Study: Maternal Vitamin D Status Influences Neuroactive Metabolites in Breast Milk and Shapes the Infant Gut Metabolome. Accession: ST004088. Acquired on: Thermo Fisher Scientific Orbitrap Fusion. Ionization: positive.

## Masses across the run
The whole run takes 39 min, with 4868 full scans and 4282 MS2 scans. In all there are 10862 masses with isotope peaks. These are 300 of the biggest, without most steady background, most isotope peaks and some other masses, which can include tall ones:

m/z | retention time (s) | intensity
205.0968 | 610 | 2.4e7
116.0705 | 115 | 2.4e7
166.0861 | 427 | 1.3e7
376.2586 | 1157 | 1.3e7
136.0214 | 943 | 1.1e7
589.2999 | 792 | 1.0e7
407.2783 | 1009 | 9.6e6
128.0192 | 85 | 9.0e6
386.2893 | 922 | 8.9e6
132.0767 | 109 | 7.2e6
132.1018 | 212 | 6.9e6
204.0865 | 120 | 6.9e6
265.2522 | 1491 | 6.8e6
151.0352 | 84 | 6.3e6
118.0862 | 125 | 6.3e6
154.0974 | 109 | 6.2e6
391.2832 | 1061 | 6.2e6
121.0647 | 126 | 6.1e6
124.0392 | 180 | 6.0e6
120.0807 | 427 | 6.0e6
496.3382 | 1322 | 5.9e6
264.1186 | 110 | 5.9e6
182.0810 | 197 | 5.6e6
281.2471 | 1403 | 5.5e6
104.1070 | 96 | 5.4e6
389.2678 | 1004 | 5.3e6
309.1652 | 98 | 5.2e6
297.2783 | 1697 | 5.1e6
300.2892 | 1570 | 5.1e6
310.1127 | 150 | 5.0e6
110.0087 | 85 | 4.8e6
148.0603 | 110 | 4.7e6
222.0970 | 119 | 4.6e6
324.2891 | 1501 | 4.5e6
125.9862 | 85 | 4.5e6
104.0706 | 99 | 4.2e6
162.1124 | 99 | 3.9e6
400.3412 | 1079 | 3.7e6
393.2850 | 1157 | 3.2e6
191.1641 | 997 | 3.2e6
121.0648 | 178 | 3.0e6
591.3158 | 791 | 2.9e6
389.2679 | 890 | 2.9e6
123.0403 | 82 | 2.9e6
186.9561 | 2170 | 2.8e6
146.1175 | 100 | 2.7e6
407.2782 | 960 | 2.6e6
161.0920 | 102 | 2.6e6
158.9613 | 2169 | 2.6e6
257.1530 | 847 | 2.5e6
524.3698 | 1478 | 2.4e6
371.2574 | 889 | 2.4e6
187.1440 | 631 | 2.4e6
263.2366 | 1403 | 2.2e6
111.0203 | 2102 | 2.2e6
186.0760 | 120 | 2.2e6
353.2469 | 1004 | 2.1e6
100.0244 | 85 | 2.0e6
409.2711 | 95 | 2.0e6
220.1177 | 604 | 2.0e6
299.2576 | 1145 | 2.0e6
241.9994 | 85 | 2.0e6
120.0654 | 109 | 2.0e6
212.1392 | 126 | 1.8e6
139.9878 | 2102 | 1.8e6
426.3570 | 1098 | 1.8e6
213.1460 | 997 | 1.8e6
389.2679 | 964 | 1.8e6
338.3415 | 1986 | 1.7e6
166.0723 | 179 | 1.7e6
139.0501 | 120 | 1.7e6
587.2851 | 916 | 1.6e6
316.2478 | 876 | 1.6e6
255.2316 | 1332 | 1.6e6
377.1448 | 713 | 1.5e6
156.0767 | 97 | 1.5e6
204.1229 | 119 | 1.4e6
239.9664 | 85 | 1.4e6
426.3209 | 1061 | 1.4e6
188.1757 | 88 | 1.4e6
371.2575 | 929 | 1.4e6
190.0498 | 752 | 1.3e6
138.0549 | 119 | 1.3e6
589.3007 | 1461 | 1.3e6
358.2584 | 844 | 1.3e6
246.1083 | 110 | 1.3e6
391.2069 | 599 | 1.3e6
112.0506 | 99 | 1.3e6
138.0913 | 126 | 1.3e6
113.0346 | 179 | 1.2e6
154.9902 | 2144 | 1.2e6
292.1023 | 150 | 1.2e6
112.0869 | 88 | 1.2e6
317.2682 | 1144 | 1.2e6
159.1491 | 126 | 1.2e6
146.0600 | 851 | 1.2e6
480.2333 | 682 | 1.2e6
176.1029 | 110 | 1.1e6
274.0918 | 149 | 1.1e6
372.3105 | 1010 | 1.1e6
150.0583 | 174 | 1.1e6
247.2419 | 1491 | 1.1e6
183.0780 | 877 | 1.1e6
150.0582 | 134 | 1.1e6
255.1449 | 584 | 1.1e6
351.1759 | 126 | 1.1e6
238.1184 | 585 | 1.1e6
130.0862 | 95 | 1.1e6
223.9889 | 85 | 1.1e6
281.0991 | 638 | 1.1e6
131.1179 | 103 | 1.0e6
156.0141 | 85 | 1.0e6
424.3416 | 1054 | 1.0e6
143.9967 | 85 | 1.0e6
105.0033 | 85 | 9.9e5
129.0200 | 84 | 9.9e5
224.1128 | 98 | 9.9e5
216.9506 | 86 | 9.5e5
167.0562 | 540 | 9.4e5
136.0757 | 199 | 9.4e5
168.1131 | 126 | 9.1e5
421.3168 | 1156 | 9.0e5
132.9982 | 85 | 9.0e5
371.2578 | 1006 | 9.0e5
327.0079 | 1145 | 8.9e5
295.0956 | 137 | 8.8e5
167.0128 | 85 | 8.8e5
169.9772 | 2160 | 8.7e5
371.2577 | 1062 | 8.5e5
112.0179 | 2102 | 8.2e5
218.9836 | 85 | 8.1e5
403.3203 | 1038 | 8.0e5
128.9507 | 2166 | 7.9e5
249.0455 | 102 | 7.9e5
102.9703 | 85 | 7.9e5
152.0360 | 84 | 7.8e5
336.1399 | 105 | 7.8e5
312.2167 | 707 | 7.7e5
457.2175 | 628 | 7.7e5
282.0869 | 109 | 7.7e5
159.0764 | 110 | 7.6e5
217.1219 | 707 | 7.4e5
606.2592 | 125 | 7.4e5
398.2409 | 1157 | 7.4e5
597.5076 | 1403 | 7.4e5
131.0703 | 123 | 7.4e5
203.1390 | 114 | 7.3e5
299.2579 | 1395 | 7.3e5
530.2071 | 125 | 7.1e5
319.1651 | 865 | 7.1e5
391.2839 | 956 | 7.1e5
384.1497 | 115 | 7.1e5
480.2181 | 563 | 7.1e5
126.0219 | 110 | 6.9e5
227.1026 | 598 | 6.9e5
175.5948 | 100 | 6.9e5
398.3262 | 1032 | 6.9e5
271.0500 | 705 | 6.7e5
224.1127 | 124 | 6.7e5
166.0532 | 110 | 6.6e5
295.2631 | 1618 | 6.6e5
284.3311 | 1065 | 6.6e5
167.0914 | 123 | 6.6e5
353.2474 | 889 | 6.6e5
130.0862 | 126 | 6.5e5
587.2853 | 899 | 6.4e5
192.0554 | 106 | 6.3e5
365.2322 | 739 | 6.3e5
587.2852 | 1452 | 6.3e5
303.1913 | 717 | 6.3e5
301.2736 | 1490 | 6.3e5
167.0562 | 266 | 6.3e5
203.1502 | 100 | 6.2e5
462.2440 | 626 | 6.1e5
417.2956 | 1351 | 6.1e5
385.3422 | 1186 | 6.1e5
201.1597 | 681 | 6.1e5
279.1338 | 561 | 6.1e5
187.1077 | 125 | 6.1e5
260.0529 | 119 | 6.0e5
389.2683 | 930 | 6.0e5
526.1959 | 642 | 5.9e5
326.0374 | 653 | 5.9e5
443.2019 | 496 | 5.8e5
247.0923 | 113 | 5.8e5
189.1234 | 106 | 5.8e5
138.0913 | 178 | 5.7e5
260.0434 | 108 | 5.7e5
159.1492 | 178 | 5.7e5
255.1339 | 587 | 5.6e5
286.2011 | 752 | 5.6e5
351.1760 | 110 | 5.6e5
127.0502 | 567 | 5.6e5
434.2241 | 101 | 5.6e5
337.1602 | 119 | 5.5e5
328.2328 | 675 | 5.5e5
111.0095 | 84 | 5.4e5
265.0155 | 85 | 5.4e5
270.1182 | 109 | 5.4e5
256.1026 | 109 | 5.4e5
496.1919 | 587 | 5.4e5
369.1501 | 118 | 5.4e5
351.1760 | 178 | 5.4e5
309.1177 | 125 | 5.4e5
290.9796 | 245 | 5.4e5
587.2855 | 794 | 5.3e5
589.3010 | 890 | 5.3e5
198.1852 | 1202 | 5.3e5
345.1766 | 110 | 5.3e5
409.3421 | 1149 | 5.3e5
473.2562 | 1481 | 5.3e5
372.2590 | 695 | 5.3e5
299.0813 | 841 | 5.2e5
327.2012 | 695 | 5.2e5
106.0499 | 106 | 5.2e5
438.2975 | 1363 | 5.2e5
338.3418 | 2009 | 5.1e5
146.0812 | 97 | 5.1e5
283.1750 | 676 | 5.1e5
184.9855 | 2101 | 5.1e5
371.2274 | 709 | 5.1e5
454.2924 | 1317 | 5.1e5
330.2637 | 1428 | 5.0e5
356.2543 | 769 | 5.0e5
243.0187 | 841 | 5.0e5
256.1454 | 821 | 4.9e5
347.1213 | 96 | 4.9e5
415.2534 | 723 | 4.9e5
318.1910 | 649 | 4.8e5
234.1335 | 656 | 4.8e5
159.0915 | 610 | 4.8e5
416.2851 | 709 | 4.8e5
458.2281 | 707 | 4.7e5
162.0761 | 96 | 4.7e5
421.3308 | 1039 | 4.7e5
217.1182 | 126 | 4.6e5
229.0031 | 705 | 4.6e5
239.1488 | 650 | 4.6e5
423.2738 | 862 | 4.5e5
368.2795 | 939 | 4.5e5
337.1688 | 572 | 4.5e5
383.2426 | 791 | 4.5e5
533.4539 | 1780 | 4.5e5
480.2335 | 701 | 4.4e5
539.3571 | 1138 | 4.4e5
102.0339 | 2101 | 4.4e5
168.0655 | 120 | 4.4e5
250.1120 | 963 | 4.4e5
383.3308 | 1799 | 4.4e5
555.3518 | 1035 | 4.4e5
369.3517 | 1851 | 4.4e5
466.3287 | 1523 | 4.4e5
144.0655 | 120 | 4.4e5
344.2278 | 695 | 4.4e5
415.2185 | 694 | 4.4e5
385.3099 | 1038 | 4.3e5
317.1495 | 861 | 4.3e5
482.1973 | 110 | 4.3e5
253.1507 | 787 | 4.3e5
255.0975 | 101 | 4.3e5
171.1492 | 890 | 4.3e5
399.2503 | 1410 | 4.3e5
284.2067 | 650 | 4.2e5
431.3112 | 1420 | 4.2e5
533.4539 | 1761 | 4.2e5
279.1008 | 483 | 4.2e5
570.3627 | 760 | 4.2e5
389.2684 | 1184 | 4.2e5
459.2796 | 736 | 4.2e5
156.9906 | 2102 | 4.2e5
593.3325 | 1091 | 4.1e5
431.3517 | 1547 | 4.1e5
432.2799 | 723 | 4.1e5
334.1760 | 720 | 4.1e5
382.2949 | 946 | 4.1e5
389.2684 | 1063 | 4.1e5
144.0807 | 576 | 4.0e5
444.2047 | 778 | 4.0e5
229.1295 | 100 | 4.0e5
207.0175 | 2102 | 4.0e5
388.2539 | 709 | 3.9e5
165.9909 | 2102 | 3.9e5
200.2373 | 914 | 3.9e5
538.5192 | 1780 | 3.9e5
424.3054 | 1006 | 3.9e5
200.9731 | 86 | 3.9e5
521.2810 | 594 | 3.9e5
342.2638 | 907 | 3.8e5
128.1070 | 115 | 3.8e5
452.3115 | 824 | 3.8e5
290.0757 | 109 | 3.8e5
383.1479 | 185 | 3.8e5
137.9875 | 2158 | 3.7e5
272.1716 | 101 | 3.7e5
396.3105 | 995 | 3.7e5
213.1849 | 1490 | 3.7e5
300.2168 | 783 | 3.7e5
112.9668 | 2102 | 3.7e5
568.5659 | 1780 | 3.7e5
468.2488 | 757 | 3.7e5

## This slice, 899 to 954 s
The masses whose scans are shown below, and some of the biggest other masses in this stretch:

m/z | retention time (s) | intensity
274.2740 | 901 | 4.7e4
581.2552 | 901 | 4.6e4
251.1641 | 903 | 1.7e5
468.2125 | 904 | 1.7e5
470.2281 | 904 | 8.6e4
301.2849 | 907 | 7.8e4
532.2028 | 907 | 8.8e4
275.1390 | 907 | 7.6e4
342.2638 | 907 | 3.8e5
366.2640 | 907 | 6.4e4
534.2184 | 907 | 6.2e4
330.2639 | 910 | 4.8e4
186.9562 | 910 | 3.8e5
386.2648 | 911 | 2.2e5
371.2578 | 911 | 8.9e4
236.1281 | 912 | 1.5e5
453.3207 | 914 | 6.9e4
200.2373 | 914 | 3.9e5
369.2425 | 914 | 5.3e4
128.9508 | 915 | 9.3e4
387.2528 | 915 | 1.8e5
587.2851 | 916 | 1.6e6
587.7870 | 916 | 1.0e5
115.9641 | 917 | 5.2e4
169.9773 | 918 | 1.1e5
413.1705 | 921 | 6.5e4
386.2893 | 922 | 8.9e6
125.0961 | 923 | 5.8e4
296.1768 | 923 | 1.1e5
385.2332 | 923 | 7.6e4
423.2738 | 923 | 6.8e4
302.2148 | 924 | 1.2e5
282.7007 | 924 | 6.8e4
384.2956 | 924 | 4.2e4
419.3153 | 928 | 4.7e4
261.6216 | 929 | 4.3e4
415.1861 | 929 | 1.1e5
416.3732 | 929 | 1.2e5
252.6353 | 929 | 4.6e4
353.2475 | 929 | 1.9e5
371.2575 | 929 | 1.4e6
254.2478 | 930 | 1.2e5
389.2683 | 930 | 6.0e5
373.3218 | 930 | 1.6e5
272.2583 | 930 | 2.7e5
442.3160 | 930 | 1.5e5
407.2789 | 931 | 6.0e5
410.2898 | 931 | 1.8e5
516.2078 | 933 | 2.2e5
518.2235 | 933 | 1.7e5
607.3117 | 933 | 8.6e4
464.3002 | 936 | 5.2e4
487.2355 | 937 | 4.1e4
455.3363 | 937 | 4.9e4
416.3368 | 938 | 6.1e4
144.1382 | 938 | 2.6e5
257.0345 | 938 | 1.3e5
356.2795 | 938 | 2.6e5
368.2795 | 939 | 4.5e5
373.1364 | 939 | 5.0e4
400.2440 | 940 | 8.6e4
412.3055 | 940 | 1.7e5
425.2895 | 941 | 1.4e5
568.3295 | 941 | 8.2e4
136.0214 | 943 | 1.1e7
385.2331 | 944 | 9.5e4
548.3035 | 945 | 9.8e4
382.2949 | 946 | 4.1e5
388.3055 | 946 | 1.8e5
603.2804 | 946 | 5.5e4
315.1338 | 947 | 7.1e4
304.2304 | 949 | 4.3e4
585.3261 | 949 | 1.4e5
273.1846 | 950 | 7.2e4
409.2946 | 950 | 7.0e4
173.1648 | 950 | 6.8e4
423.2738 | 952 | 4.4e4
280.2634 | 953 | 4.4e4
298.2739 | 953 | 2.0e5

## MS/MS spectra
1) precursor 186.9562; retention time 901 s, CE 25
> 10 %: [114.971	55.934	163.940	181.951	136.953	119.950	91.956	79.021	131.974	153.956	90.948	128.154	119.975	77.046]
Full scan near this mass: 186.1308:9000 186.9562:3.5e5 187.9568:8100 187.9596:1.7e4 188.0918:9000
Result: Reads as inorganic or metal-containing ion.

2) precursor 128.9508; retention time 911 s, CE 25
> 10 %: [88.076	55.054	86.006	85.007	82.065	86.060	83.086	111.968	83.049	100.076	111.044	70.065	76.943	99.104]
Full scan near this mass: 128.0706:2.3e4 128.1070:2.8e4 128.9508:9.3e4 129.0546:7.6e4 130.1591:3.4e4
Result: No annotation.

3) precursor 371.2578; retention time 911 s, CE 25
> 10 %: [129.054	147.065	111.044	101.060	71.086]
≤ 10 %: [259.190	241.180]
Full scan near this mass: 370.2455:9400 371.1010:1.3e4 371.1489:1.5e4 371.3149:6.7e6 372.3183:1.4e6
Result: Tentative composition C24H35O3+. The call may need more than this one scan. The spectrum may be mixed.
Peaks:
  71.086 C5H11+
  101.060 C5H9O2+
  111.044 C6H7O2+
  129.054 C6H9O3+
Ranked candidates for C24H34O3 [M+H]+:
  3-oxochola-4,6-dien-24-oate, CC(CCC(=O)O)C1CCC2C3C=CC4=CC(=O)CCC4(C)C3CCC12C 36%
  CC(CCC(=O)O)C1CCC2C3C=CC4=CCCC(=O)C4(C)C3CCC12C 4%
  other 60%

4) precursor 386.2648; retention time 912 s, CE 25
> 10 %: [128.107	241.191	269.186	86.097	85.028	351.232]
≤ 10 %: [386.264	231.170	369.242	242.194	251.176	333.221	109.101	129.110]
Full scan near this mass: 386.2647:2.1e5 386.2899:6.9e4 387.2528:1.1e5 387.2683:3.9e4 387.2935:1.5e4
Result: Ion C19H36N3O5+, likely [M+H]+ of C19H35N3O5; structure open.
Peaks:
  85.028 C4H5O2+
  86.097 C5H12N+
  109.101 C8H13+
  128.107 C7H14NO+
  231.170 C11H23N2O3+ loss of C8H13NO2
  241.191 C13H25N2O2+ loss of C6H11NO3
  251.176 C14H23N2O2+ loss of C5H13NO3
  269.186 C14H25N2O3+ loss of C5H11NO2
  386.264 precursor

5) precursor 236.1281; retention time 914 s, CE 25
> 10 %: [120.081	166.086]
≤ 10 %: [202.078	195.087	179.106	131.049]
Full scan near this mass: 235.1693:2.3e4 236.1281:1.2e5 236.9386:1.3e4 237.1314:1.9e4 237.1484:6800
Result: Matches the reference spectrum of Phe-C4:0. Formula C13H17NO3, ion [M+H]+, structure CCCC(=O)NC(Cc1ccccc1)C(=O)O.
Peaks:
  120.081 C8H10N+ phenylalanine immonium
  131.049 C9H7O+ loss of C4H11NO2
  166.086 C9H12NO2+ (piece *NC(Cc1ccccc1)C(=O)O)

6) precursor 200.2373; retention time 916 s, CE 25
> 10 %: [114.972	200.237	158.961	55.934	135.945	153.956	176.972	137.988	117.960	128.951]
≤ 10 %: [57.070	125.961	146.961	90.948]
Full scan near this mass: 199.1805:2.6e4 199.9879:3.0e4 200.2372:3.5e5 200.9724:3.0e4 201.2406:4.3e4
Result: Tentative composition C13H30N+. The call may need more than this one scan. Some main peaks are unassigned, so the spectrum may be mixed.

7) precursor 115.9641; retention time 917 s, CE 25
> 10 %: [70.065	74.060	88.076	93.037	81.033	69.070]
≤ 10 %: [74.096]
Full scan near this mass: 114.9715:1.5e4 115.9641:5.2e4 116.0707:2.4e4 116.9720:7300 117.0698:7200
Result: Unassigned.

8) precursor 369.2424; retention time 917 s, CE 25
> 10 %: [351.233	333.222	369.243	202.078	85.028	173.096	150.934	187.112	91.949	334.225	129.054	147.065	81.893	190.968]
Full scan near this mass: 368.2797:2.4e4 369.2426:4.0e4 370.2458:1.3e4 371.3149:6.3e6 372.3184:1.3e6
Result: Tentative composition C24H33O3+.
Peaks:
  85.028 C4H5O2+
  129.054 C6H9O3+
  173.096 C12H13O+ loss of C12H20O2
  187.112 C13H15O+ loss of C11H18O2
  333.222 C24H29O+ loss of 2 H2O
  351.233 C24H31O2+ loss of H2O
  369.243 precursor
Ranked candidates for C24H34O4 [M+H-H2O]+:
  12alpha-hydroxy-3-oxochola-4,6-dien-24-oate, CC(CCC(=O)O)C1CCC2C3C=CC4=CC(=O)CCC4(C)C3CC(O)C12C 10%
  other 90%

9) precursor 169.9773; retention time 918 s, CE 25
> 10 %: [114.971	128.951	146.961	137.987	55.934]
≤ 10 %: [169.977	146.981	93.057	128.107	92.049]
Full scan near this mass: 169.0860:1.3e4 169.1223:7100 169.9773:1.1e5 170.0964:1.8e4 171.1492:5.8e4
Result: Reads as inorganic or metal-containing ion.

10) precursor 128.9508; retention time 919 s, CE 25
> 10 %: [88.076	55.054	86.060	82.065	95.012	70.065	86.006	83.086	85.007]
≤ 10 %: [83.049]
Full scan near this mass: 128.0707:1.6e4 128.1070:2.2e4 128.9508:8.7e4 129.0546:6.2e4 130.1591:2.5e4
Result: Unknown.

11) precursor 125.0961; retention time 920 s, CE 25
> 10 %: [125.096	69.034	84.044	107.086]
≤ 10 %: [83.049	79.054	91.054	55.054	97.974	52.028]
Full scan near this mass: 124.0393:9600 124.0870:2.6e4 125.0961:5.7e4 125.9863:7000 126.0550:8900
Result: Ion C8H13O+, likely [M+H]+ of C8H12O; structure open. Class: Organooxygen compounds.
Peaks:
  55.054 C4H7+ loss of C4H6O
  69.034 C4H5O+ loss of C4H8
  79.054 C6H7+ loss of C2H6O
  83.049 C5H7O+ loss of C3H6
  91.054 C7H7+
  107.086 C8H11+ loss of H2O
  125.096 precursor
Ranked candidates for C8H12O [M+H]+:
  3,5-Dimethyl-2-cyclohexen-1-one, CC1=CC(=O)CC(C)C1 25%
  3,4,4-Trimethyl-2-cyclopenten-1-one, CC1=CC(=O)CC1(C)C 7%
  3,5,5-trimethyl-2-cyclopenten-1-one, CC1=CC(=O)C(C)(C)C1 6%
  2-methylhepta-2,5-dien-4-one, CC=CC(=O)C=C(C)C 5%
  3,6-dimethylcyclohex-2-en-1-one, CC1=CC(=O)C(C)CC1 5%
  other 52%

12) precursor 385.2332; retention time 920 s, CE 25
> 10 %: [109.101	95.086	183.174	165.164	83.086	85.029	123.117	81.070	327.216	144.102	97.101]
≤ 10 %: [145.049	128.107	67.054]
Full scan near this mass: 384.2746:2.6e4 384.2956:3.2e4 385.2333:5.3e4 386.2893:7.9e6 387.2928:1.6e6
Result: Tentative composition C19H33N2O6+.
Peaks:
  67.054 C5H7+
  81.070 C6H9+
  83.086 C6H11+
  85.029 C4H5O2+
  95.086 C7H11+
  97.101 C7H13+
  109.101 C8H13+
  123.117 C9H15+
  128.107 C7H14NO+
  144.102 C7H14NO2+
  145.049 C6H9O4+
  165.164 C12H21+
  183.174 C12H23O+
  327.216 C18H31O5+ loss of CH2N2O

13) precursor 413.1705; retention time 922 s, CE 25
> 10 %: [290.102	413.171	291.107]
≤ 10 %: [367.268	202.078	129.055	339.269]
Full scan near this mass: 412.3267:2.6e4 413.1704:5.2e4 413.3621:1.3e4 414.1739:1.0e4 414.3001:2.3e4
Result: Ranked ion formulas (unconfirmed): C22H25N2O6+ 0.70. If right, neutral C22H24N2O6, [M+H]+. If C22H25N2O6+: peaks explained: 290.102 C15H16NO5+, 129.055 C6H9O3+.

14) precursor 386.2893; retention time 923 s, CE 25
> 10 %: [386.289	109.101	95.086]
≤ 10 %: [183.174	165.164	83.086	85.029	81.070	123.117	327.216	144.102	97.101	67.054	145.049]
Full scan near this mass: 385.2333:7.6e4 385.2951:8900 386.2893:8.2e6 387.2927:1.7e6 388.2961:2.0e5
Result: Ion formula C21H40NO5+; adduct and structure open.
Peaks:
  67.054 C5H7+
  81.070 C6H9+
  83.086 C6H11+
  85.029 C4H5O2+
  95.086 C7H11+
  97.101 C7H13+
  109.101 C8H13+
  123.117 C9H15+
  144.102 C7H14NO2+
  145.049 C6H9O4+
  165.164 C12H21+
  183.174 C12H23O+
  327.216 C18H31O5+ loss of C3H9N
  386.289 precursor

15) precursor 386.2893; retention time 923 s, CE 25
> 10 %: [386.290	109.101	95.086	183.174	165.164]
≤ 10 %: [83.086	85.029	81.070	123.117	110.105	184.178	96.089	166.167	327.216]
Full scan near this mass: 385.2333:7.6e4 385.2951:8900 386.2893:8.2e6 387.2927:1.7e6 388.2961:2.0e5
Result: Ion C21H40NO5+, likely [M+H]+ of C21H39NO5; structure open.
Peaks:
  81.070 C6H9+
  83.086 C6H11+
  85.029 C4H5O2+
  95.086 C7H11+
  109.101 C8H13+
  123.117 C9H15+
  165.164 C12H21+
  183.174 C12H23O+
  327.216 C18H31O5+ loss of C3H9N
  386.290 precursor

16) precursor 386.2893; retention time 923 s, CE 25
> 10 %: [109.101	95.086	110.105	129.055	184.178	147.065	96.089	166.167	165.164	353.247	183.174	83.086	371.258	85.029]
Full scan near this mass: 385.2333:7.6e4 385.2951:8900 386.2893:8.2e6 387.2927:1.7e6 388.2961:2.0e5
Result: Ion C21H40NO5+, likely [M+H]+ of C21H39NO5; structure open. A better scan would help confirm this.
Peaks:
  83.086 C6H11+
  85.029 C4H5O2+
  95.086 C7H11+
  109.101 C8H13+
  129.055 C6H9O3+
  147.065 C6H11O4+
  165.164 C12H21+
  183.174 C12H23O+

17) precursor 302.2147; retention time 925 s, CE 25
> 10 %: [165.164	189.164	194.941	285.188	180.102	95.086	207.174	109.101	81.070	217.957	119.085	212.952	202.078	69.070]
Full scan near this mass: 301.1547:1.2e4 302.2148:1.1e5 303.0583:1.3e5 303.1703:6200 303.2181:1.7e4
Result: Precursor loses NH3 to 285.188. Small ions: 165.164 C12H21+, 109.101 C8H13+, 95.086 C7H11+, 81.070 C6H9+, 69.070 C5H9+.

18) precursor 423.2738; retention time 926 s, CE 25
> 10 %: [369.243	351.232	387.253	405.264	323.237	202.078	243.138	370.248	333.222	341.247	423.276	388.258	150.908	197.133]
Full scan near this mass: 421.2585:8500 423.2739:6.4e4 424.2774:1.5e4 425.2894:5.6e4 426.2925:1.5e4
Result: Level 3: related to the [M+H]+ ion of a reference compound, CC(CCC(=O)O)C1CCC2C3C(=O)C(=O)C4CC(O)CCC4(C)C3CCC12C, with +H2O (+18.0106 Da). Ion formula C24H39O6+. The formula is firmer than the structure.
Peaks:
  323.237 C23H31O+
  333.222 C24H29O+
  341.247 C23H33O2+
  351.232 C24H31O2+
  369.243 C24H33O3+ loss of 3 H2O
  387.253 C24H35O4+ loss of 2 H2O
  405.264 C24H37O5+ loss of H2O
  423.276 precursor

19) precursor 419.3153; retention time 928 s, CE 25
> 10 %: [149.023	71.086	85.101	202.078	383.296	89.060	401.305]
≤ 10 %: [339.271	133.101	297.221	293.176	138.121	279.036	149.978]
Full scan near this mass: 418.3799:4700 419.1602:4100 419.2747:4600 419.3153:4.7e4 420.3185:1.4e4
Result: Ion formula C26H43O4+; adduct and structure open. Class: Benzene and substituted derivatives.
Peaks:
  71.086 C5H11+
  85.101 C6H13+
  133.101 C10H13+
  149.023 C8H5O3+
  383.296 C26H39O2+ loss of 2 H2O
  401.305 C26H41O3+ loss of H2O

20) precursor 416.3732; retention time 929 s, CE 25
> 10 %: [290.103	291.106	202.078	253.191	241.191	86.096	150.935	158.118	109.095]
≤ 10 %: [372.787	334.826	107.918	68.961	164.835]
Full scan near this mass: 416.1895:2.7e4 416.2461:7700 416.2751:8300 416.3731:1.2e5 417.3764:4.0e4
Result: Tentative composition C24H50NO4+. A better scan would help confirm this. Some main peaks are unassigned, so the spectrum may be mixed.

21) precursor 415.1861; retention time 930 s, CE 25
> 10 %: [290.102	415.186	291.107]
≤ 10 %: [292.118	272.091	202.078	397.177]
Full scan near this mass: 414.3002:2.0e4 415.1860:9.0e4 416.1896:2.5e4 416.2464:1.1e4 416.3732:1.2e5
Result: Tentative composition C22H27N2O6+.
Peaks:
  272.091 C15H14NO4+ loss of C7H13NO2
  290.102 C15H16NO5+ loss of C7H11NO
  292.118 C15H18NO5+ loss of C7H9NO
  415.186 precursor

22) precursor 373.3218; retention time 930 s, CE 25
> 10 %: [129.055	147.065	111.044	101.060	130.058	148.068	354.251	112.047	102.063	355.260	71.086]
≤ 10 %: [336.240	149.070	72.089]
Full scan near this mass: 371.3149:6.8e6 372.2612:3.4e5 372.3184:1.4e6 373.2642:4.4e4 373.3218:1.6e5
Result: Tentative composition C22H43O4+. What was isolated is the M+2 isotope of that ion.

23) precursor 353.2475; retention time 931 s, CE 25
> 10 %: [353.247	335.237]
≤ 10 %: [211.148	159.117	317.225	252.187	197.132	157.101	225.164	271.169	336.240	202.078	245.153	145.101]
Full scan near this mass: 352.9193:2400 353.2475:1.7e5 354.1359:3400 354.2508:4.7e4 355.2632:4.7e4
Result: Ion formula C24H33O2+; adduct and structure open. Class: Steroids and steroid derivatives.
Peaks:
  145.101 C11H13+
  157.101 C12H13+ loss of C12H20O2
  159.117 C12H15+ loss of C12H18O2
  197.132 C15H17+ loss of C9H16O2
  211.148 C16H19+ loss of C8H14O2
  225.164 C17H21+ loss of C7H12O2
  245.153 C16H21O2+ loss of C8H12
  252.187 C19H24+•
  271.169 C18H23O2+ loss of C6H10
  317.225 C24H29+ loss of 2 H2O
  335.237 C24H31O+ loss of H2O
  353.247 precursor

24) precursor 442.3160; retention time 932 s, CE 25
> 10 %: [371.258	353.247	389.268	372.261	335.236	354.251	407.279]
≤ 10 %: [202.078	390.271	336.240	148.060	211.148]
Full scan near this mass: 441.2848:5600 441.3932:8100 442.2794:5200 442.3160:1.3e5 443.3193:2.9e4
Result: [M+NH4]+ of C24H40O6; probably CC(CCC(=O)O)C1CCC2C3C(O)C(O)C4CC(O)CCC4(C)C3CC(O)C12C or a near isomer. Class: Steroids and steroid derivatives.
Peaks:
  353.247 C24H33O2+
  371.258 C24H35O3+
  389.268 C24H37O4+ loss of 2 H2O + NH3
  407.279 C24H39O5+ loss of H2O + NH3
Ranked candidates for C24H40O6 [M+NH4]+:
  CC(CCC(=O)O)C1CCC2C3C(O)C(O)C4CC(O)CCC4(C)C3CC(O)C12C 34%
  CC(CCC(=O)O)C1CCC2C3C(O)CC4(O)CC(O)CCC4(C)C3CC(O)C12C 4%
  2b-Hydroxycholate, CC(CCC(=O)O)C1CCC2C3C(O)CC4CC(O)C(O)CC4(C)C3CC(O)C12C 3%
  other 59%

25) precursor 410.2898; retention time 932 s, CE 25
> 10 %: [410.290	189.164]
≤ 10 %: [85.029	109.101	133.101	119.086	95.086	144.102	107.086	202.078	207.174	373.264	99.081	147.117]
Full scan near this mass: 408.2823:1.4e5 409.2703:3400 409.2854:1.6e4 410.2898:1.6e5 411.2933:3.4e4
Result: acylcarnitine; CAR 16:3;O; C23H39NO5; [M+H]+.
Peaks:
  85.029 C4H5O2+
  95.086 C7H11+
  99.081 C6H11O+
  107.086 C8H11+
  109.101 C8H13+
  119.086 C9H11+
  133.101 C10H13+
  144.102 C7H14NO2+
  147.117 C11H15+
  189.164 C14H21+
  207.174 C14H23O+
  410.290 precursor

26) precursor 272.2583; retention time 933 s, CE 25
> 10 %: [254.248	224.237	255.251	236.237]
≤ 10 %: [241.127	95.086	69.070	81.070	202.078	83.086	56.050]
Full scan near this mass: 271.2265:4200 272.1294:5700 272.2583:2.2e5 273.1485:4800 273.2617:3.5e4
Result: Ion C16H34NO2+, likely [M+H]+ of C16H33NO2; structure open.
Peaks:
  95.086 C7H11+
  224.237 C15H30N+ loss of CH4O2
  236.237 C16H30N+ loss of 2 H2O
  254.248 C16H32NO+ loss of H2O

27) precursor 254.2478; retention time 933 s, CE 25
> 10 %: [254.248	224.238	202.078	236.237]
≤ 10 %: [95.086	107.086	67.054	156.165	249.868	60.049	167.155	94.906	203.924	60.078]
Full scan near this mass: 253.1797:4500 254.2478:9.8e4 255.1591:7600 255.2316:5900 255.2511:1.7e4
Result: Comes out with scan 26, and the two masses fit one molecule, C16H33NO2, as [M+H]+ there and [M+H-H2O]+ here. The ion is then C16H32NO+.
Peaks:
  67.054 C5H7+ loss of C11H25NO
  95.086 C7H11+ loss of C9H21NO
  107.086 C8H11+
  224.238 C15H30N+ loss of CH2O
  236.237 C16H30N+ loss of H2O
  254.248 precursor

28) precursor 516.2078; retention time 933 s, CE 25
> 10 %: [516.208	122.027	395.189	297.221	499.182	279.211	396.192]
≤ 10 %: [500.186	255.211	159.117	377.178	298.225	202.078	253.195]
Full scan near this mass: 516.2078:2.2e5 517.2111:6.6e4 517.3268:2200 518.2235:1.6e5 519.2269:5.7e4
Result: Tentative composition C24H38NO7S2+.
Peaks:
  122.027 C3H8NO2S+
  159.117 C12H15+
  253.195 C19H25+
  255.211 C19H27+
  279.211 C21H27+
  297.221 C21H29O+
  377.178 C21H29O4S+ loss of C3H9NO3S
  395.189 C21H31O5S+ loss of C3H7NO2S
  499.182 C24H35O7S2+ loss of NH3
  516.208 precursor
Ranked candidates for C24H37NO7S2 [M+H]+:
  CC(=O)C1C(SCC(N)C(=O)O)CC2C3CC=C4CC(OS(=O)(=O)O)CCC4(C)C3CCC21C (in silico) 15%
  other 85%

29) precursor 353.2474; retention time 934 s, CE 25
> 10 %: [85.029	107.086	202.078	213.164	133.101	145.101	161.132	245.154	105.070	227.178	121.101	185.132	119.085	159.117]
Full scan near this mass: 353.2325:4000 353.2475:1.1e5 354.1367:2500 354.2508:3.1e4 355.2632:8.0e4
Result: Elutes with scan 24, whose fragments include this mass, so it may be a piece formed before the scan. From this scan alone: Tentative composition C24H33O2+.
Peaks:
  85.029 C4H5O2+
  105.070 C8H9+
  107.086 C8H11+
  119.085 C9H11+
  121.101 C9H13+
  133.101 C10H13+
  145.101 C11H13+
  159.117 C12H15+ loss of C12H18O2
  161.132 C12H17+ loss of C12H16O2
  185.132 C14H17+ loss of C10H16O2
  213.164 C16H21+ loss of C8H12O2
  227.178 C17H23+ loss of C7H10O2
  245.154 C16H21O2+ loss of C8H12

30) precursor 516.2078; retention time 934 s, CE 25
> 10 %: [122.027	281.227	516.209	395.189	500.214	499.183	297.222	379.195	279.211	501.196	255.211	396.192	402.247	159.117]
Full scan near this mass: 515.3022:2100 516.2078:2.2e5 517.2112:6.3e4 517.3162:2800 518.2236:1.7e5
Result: Tentative composition C24H38NO7S2+. A better scan would help confirm this.
Peaks:
  122.027 C3H8NO2S+
  159.117 C12H15+
  255.211 C19H27+
  279.211 C21H27+
  281.227 C21H29+
  297.222 C21H29O+
  379.195 C21H31O4S+ loss of C3H7NO3S
  395.189 C21H31O5S+ loss of C3H7NO2S
  499.183 C24H35O7S2+ loss of NH3
  516.209 precursor

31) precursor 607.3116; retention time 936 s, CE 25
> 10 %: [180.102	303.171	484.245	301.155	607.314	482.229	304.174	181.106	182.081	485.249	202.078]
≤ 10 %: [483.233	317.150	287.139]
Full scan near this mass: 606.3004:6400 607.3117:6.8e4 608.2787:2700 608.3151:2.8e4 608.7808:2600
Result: Ion C33H43N4O7+, likely [M+H]+ of C33H42N4O7; structure open. Class: Tetrapyrroles and derivatives.
Peaks:
  180.102 C10H14NO2+
  182.081 C9H12NO3+
  287.139 C16H19N2O3+
  301.155 C17H21N2O3+
  303.171 C17H23N2O3+
  317.150 C17H21N2O4+
  482.229 C26H32N3O6+ loss of C7H11NO
  607.314 precursor

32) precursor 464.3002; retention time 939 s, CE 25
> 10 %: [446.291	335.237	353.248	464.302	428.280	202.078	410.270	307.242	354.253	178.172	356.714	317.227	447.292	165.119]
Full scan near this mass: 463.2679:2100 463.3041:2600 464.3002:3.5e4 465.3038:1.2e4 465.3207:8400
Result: Tentative composition C26H42NO6+. Class: Steroids and steroid derivatives.
Peaks:
  307.242 C23H31+
  317.227 C24H29+
  335.237 C24H31O+
  353.248 C24H33O2+
  410.270 C26H36NO3+ loss of 3 H2O
  428.280 C26H38NO4+ loss of 2 H2O
  446.291 C26H40NO5+ loss of H2O
  464.302 precursor

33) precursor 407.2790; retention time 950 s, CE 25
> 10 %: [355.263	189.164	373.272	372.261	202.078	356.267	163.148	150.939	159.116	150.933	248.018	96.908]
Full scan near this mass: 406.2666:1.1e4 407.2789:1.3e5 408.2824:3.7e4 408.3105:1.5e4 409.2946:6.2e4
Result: Tentative composition C24H39O5+.

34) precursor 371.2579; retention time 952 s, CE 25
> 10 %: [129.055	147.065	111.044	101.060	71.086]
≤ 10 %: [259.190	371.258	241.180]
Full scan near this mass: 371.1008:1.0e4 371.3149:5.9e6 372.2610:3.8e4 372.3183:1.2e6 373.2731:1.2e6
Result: Ion formula C24H35O3+; adduct and structure open. This ion alone may not settle the call.
Peaks:
  71.086 C5H11+
  101.060 C5H9O2+
  111.044 C6H7O2+
  129.055 C6H9O3+
  371.258 precursor

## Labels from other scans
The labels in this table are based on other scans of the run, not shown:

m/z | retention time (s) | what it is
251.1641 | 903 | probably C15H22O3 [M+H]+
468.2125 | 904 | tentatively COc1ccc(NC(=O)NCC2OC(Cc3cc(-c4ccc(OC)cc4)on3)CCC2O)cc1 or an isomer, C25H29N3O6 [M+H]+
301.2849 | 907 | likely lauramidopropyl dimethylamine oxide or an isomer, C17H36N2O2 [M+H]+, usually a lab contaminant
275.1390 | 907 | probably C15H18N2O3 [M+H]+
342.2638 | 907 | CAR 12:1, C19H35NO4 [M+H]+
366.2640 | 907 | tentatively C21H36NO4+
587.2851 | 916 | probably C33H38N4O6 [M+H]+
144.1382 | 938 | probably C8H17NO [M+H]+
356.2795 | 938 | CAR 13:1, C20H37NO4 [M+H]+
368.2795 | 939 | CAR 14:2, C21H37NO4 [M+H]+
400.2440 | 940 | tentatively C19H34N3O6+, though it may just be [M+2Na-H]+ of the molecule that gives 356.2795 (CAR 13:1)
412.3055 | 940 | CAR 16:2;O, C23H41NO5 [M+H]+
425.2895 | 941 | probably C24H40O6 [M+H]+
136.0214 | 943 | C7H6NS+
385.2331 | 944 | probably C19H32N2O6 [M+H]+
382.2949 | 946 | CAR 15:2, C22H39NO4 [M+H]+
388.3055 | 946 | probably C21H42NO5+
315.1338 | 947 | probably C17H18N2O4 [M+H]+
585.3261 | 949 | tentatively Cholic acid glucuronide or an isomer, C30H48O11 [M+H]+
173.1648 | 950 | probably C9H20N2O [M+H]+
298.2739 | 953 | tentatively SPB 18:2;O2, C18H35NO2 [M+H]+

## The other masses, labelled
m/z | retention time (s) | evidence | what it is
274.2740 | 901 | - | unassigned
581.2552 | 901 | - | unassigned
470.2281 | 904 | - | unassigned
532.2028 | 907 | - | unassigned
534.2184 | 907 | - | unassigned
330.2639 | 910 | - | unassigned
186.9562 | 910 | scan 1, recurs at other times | probably an inorganic or metal-containing ion (perhaps background, or a peak's tail)
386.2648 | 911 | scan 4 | probably C19H35N3O5 [M+H]+
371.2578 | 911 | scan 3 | tentatively C24H35O3+ (the spectrum may be mixed)
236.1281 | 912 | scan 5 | putatively Phe-C4:0, C13H17NO3 [M+H]+
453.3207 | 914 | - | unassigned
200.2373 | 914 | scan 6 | tentatively C13H30N+ (the spectrum may be mixed)
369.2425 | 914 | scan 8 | tentatively C24H33O3+
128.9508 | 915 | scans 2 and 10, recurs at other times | unassigned (perhaps background, or a peak's tail)
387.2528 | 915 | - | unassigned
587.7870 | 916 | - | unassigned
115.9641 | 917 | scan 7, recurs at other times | unassigned (perhaps background, or a peak's tail)
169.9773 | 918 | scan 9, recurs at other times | probably an inorganic or metal-containing ion (perhaps background, or a peak's tail)
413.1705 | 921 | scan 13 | unassigned
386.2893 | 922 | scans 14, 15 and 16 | probably C21H39NO5 [M+H]+
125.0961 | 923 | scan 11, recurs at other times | probably C8H12O [M+H]+ (perhaps background, or a peak's tail)
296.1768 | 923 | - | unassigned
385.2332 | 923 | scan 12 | tentatively C19H33N2O6+
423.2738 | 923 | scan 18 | C24H39O6+
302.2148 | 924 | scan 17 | unassigned
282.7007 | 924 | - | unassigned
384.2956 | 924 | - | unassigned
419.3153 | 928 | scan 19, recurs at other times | C26H43O4+ (perhaps background, or a peak's tail)
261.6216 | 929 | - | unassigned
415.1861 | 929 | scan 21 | tentatively C22H27N2O6+
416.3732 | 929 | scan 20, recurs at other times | tentatively C24H50NO4+ (the spectrum may be mixed) (perhaps background, or a peak's tail)
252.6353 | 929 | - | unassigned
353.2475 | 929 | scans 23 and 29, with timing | C24H33O2+, probably an in-source fragment of the molecule that gives 442.3160 (C24H40O6)
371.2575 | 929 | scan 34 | probably C24H35O3+
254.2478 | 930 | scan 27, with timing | probably [M+H-H2O]+ of the molecule that gives 272.2583 (C16H33NO2)
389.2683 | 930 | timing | probably [M+H-2H2O]+ of the molecule that gives 442.3160 (C24H40O6)
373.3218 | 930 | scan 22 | perhaps an isotope peak of C22H43O4+
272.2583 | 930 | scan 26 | probably C16H33NO2 [M+H]+
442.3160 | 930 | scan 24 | likely CC(CCC(=O)O)C1CCC2C3C(O)C(O)C4CC(O)CCC4(C)C3CC(O)C12C or an isomer, C24H40O6 [M+NH4]+
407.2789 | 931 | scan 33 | tentatively C24H39O5+
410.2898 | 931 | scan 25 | CAR 16:3;O, C23H39NO5 [M+H]+
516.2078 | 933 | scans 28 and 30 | tentatively C24H38NO7S2+
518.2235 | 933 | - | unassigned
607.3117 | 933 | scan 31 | probably C33H42N4O7 [M+H]+
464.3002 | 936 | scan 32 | tentatively C26H42NO6+
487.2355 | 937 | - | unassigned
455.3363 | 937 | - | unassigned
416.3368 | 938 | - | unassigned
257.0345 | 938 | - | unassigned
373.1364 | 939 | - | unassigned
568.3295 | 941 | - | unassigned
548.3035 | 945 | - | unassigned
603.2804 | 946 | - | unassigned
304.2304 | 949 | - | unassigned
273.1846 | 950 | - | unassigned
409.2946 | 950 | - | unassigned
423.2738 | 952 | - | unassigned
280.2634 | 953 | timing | probably [M+H-H2O]+ of the molecule that gives 298.2739 (tentatively SPB 18:2;O2)

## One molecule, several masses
- At 930 s, 3 masses probably come from one molecule, likely CC(CCC(=O)O)C1CCC2C3C(O)C(O)C4CC(O)CCC4(C)C3CC(O)C12C or an isomer (C24H40O6): 442.3160 [M+NH4]+, 389.2683 [M+H-2H2O]+ and 353.2475 fragment.
- At 930 s, 2 masses probably come from one molecule, C16H33NO2: 272.2583 [M+H]+ and 254.2478 [M+H-H2O]+.
- At 953 s, 2 masses probably come from one molecule, tentatively SPB 18:2;O2 (C18H35NO2): 298.2739 [M+H]+ and 280.2634 [M+H-H2O]+.